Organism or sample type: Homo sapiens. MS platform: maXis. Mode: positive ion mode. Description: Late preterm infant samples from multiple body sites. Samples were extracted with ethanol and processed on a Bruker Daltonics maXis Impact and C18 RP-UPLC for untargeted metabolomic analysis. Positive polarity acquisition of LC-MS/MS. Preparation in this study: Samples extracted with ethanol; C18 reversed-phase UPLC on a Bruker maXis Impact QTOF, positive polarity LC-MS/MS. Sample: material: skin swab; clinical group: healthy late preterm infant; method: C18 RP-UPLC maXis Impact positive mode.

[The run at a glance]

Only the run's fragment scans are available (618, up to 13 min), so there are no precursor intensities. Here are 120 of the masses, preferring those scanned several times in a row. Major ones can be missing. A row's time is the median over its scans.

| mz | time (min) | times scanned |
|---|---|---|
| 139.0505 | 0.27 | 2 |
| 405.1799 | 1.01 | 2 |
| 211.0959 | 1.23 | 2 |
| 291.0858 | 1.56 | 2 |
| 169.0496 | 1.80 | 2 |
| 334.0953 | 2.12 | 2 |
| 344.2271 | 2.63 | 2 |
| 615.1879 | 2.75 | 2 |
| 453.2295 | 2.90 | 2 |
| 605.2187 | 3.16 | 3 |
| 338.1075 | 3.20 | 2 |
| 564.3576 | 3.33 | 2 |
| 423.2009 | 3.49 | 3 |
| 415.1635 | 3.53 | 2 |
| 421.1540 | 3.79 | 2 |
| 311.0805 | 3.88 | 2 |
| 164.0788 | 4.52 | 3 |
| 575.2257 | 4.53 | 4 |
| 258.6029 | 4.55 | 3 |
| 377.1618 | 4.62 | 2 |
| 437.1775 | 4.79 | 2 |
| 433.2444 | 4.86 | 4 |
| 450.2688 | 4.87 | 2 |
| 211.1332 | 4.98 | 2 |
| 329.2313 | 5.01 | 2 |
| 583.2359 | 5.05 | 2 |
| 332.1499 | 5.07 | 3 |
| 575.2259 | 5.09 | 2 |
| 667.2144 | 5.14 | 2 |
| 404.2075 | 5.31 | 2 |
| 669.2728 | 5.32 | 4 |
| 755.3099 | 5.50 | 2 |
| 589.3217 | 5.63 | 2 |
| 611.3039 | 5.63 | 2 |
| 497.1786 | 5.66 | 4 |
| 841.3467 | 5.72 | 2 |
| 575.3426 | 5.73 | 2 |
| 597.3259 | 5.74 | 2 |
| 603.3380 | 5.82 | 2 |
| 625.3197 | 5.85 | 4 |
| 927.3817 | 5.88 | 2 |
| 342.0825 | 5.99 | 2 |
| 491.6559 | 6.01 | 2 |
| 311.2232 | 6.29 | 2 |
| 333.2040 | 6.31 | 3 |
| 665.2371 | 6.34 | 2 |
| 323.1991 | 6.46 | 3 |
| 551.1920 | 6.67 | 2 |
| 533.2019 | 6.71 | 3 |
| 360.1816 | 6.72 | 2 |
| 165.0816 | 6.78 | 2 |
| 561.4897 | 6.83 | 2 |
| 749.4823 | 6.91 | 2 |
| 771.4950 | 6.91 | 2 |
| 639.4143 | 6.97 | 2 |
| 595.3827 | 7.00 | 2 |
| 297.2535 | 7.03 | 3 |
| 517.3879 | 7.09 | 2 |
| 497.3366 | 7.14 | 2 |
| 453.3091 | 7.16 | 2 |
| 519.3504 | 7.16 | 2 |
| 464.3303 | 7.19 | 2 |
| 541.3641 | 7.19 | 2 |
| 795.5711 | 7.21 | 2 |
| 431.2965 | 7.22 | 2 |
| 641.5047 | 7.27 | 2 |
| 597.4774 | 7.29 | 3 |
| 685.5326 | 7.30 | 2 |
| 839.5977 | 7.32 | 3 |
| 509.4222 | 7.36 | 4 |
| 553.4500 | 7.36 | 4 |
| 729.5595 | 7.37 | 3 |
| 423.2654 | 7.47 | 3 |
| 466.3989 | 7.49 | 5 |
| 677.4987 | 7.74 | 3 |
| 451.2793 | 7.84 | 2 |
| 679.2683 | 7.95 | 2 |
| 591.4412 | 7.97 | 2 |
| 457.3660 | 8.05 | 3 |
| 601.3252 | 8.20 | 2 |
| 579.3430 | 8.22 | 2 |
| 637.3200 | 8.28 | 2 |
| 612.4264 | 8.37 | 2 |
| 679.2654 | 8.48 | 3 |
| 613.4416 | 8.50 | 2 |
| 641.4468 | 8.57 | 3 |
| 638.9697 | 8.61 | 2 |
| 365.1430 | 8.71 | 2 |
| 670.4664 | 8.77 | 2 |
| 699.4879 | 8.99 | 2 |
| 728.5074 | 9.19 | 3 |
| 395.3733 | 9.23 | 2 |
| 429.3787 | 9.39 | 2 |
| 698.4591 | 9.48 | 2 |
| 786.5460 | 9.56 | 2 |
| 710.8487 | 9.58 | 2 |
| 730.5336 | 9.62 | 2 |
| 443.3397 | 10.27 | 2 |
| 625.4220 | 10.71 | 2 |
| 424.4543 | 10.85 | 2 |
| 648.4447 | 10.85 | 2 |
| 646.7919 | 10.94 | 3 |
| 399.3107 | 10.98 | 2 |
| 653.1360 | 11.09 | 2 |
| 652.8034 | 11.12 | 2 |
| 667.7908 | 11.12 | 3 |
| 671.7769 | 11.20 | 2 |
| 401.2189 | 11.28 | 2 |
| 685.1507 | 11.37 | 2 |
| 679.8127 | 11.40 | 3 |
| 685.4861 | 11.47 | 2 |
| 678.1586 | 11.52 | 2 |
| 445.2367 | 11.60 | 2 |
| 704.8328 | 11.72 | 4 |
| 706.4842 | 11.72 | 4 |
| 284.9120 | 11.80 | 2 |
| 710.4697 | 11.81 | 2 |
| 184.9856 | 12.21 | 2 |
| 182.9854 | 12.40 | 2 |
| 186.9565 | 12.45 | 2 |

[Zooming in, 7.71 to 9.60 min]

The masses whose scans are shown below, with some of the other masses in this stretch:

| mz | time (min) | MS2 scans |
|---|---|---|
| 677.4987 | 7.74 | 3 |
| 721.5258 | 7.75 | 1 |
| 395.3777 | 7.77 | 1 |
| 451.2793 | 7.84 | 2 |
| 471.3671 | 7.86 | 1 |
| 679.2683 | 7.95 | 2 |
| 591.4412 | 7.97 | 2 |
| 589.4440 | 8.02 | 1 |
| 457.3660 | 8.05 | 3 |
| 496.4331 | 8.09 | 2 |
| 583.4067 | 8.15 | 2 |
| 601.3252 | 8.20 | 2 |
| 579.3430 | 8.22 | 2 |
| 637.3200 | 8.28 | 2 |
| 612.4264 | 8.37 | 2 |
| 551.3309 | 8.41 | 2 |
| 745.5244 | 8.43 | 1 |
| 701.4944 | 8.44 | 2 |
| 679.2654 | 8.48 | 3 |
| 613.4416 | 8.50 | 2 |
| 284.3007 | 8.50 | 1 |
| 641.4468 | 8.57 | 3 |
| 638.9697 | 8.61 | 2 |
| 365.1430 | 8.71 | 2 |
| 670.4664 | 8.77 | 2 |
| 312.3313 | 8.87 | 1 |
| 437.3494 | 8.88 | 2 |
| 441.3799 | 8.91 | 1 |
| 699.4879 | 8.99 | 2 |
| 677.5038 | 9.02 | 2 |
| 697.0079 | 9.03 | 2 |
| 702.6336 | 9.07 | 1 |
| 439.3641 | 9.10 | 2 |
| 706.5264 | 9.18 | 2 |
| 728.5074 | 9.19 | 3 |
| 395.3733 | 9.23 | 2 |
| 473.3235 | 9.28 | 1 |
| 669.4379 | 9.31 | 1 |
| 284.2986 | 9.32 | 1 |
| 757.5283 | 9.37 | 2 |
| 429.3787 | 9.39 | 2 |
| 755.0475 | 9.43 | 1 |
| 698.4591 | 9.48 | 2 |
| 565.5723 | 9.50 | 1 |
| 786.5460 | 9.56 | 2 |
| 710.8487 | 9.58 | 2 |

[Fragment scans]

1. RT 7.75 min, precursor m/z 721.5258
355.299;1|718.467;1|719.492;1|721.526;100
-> Tentative composition C40H74NaO9+. Another ion of the same compound would help confirm this.

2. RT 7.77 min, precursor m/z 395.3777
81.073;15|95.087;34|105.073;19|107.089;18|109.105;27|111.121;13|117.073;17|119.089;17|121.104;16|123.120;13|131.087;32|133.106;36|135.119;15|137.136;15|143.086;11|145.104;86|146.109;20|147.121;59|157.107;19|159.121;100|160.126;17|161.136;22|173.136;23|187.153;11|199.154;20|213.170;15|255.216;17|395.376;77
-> Small ions: 95.087 C7H11+. No formula scored well. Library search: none.

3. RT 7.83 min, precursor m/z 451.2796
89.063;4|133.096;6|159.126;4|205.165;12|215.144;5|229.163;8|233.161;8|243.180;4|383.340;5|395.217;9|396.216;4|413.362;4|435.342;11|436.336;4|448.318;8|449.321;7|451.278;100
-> Tentative composition C27H40NaO4+. Another ion of the same compound would help confirm this.

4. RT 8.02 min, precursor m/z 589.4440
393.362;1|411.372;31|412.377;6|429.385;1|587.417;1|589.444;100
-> Ranked ion formulas (unconfirmed): C31H61N2O8+, score 0.25. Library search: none.

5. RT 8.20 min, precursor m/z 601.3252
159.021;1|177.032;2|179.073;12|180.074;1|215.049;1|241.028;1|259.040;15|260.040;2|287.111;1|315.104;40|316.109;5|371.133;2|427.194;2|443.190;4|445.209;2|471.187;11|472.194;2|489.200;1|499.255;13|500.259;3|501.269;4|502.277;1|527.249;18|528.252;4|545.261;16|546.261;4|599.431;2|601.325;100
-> Losses from the precursor: C4H8 to 545.261. Ranked ion formulas (unconfirmed): C30H49O12+, score 0.10. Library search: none.

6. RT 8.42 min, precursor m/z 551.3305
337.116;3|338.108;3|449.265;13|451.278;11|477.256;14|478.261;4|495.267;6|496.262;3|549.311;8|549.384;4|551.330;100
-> C33H44FN2O4+; most likely C33H43FN2O4 as [M+H]+. No structure assigned. A better scan would help confirm this.
Peak formulas, by exact mass:
  337.116 = C19H17N2O4+
  477.256 = C29H34FN2O3+
  495.267 = C29H36FN2O4+
  551.330 = C33H44FN2O4+ (precursor)
Possible structures for C33H43FN2O4 [M+H]+ (probability):
  27% Cc1nc2c(cc(C3CCC(C)(C)CC3)n2C)c(-c2cc(F)c3c(c2C)CCCO3)c1C(OC(C)(C)C)C(=O)O
  73% other

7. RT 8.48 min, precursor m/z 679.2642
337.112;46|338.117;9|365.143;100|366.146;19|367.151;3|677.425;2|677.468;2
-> Ranked ion formulas (unconfirmed): C33H43O15+, score 0.26. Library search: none.

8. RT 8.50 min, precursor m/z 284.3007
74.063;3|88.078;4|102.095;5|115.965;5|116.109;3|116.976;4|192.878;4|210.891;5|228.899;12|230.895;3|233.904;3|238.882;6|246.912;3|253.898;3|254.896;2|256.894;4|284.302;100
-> Likely inorganic or metal-containing ion.

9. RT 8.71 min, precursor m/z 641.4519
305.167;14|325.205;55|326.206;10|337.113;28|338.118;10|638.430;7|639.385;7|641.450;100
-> Ranked ion formulas (unconfirmed): C36H66O7P+, score 0.09. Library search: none.

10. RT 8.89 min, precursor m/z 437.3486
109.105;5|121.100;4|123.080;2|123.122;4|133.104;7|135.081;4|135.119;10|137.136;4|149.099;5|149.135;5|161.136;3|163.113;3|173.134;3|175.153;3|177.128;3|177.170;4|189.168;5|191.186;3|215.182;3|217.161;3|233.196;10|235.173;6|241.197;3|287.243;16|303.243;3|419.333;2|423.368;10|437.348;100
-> Small ions: 149.135 C11H17+, 135.119 C10H15+. No formula scored well. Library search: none.

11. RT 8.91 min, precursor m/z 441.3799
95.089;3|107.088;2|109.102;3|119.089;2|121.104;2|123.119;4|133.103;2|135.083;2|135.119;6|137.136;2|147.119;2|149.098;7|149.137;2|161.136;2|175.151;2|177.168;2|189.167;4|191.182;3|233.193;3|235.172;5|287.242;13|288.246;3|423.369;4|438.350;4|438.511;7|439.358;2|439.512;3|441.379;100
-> Losses from the precursor: H2O to 423.369. Small ions: 123.119 C9H15+, 109.102 C8H13+. No formula scored well. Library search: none.

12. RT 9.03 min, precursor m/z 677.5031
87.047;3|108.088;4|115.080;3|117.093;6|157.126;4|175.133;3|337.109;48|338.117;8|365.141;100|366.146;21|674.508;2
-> Tentative composition C37H70N2NaO7+. A better scan would help confirm this.

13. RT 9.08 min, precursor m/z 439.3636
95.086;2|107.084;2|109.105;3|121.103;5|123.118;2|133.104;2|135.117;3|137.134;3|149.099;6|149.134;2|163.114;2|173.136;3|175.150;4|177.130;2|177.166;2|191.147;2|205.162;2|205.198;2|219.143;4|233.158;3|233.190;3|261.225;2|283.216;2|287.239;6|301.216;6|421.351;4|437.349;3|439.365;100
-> Losses from the precursor: H2O to 421.351. Small ions: 149.134 C11H17+, 137.134 C10H17+, 123.118 C9H15+, 95.086 C7H11+. No formula scored well. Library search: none.

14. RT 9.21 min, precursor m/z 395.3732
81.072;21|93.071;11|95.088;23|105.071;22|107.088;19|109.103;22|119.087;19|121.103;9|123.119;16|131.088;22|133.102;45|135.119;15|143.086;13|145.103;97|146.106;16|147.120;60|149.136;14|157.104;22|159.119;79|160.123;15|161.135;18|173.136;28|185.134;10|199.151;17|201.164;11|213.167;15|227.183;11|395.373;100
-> Small ions: 121.103 C9H13+, 93.071 C7H9+. No formula scored well. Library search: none.

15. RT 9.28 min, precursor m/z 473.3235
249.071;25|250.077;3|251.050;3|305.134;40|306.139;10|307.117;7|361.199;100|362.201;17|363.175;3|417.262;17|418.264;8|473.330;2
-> Tentative composition C29H46O3P+. A better scan would help confirm this. Some main peaks are unassigned, so the spectrum may be mixed.

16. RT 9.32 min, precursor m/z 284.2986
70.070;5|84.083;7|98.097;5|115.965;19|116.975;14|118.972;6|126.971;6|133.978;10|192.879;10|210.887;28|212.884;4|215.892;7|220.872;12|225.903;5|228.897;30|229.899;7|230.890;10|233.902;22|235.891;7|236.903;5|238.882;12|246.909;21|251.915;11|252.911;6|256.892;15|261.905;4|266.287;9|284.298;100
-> Likely inorganic or metal-containing ion.

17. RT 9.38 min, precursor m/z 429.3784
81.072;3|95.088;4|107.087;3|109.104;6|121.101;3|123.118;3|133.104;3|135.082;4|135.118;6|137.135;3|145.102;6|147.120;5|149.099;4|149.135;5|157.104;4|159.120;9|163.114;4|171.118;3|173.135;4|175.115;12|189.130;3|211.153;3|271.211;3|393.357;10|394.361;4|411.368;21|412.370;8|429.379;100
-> Ion formula C29H49O2+; adduct and structure open. A better scan would help confirm this.

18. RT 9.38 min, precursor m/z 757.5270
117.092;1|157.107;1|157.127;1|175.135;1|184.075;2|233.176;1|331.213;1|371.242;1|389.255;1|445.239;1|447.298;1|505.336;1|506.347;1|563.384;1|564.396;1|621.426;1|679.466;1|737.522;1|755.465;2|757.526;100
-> Tentative composition C42H75N2NaO6P+. Another ion of the same compound would help confirm this.
Peak formulas, by exact mass:
  117.092 = C6H13O2+
  757.526 = C42H75N2NaO6P+ (precursor)

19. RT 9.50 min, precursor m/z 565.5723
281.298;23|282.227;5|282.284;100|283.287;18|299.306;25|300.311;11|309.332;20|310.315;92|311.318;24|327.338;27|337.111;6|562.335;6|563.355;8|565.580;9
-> Ion formula C36H73N2O2+; adduct and structure open. A better scan would help confirm this. Some main peaks are unassigned, so the spectrum may be mixed.

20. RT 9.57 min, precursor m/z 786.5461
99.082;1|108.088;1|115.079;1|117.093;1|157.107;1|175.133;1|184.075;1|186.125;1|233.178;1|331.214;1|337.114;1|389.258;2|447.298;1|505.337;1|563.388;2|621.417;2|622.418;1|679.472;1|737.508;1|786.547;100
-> Tentatively the lipid PC O-36:6 (C44H78NO7P, [M+Na]+). Another ion of the same compound would help confirm this.
Peak formulas, by exact mass:
  99.082 = C6H11O+
  175.133 = C9H19O3+
  186.125 = C11H17NNa+
  786.547 = C44H78NNaO7P+ (precursor)

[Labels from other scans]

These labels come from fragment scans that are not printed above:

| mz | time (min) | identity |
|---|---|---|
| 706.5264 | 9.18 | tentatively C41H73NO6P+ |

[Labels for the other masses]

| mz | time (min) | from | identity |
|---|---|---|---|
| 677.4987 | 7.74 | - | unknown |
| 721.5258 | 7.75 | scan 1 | tentatively C40H74NaO9+ |
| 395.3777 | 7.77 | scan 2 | unknown |
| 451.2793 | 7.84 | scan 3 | tentatively C27H40NaO4+ |
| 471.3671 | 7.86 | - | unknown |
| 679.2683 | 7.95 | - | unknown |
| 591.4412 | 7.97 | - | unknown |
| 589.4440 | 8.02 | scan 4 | unknown |
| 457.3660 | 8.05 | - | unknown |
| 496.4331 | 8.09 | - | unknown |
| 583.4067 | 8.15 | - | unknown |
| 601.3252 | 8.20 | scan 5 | unknown |
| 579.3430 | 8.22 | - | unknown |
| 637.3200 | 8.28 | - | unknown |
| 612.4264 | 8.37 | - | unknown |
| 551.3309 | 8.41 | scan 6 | probably C33H43FN2O4 [M+H]+ |
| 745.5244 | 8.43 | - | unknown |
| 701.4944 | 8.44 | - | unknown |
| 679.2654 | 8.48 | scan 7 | unknown |
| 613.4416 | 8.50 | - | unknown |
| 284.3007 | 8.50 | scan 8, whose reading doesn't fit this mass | unknown |
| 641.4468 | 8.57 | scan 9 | unknown |
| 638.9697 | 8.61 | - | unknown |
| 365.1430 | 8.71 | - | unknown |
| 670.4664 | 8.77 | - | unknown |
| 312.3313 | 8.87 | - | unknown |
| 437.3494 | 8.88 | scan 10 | unknown |
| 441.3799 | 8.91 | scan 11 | unknown |
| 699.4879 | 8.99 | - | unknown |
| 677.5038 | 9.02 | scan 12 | tentatively C37H70N2NaO7+ |
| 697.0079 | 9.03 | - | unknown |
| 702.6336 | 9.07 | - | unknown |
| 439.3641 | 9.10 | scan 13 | unknown |
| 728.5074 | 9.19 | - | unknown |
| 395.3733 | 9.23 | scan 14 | unknown |
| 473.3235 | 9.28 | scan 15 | tentatively C29H46O3P+ (the spectrum may be mixed) |
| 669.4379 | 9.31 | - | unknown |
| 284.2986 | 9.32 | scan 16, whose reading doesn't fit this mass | unknown |
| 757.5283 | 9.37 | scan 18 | tentatively C42H75N2NaO6P+ |
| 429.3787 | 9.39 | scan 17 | probably C29H49O2+ |
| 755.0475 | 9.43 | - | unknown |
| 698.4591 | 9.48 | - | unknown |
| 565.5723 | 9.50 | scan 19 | probably C36H73N2O2+ (the spectrum may be mixed) |
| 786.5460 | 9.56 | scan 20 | tentatively PC O-36:6, C44H78NO7P [M+Na]+ |
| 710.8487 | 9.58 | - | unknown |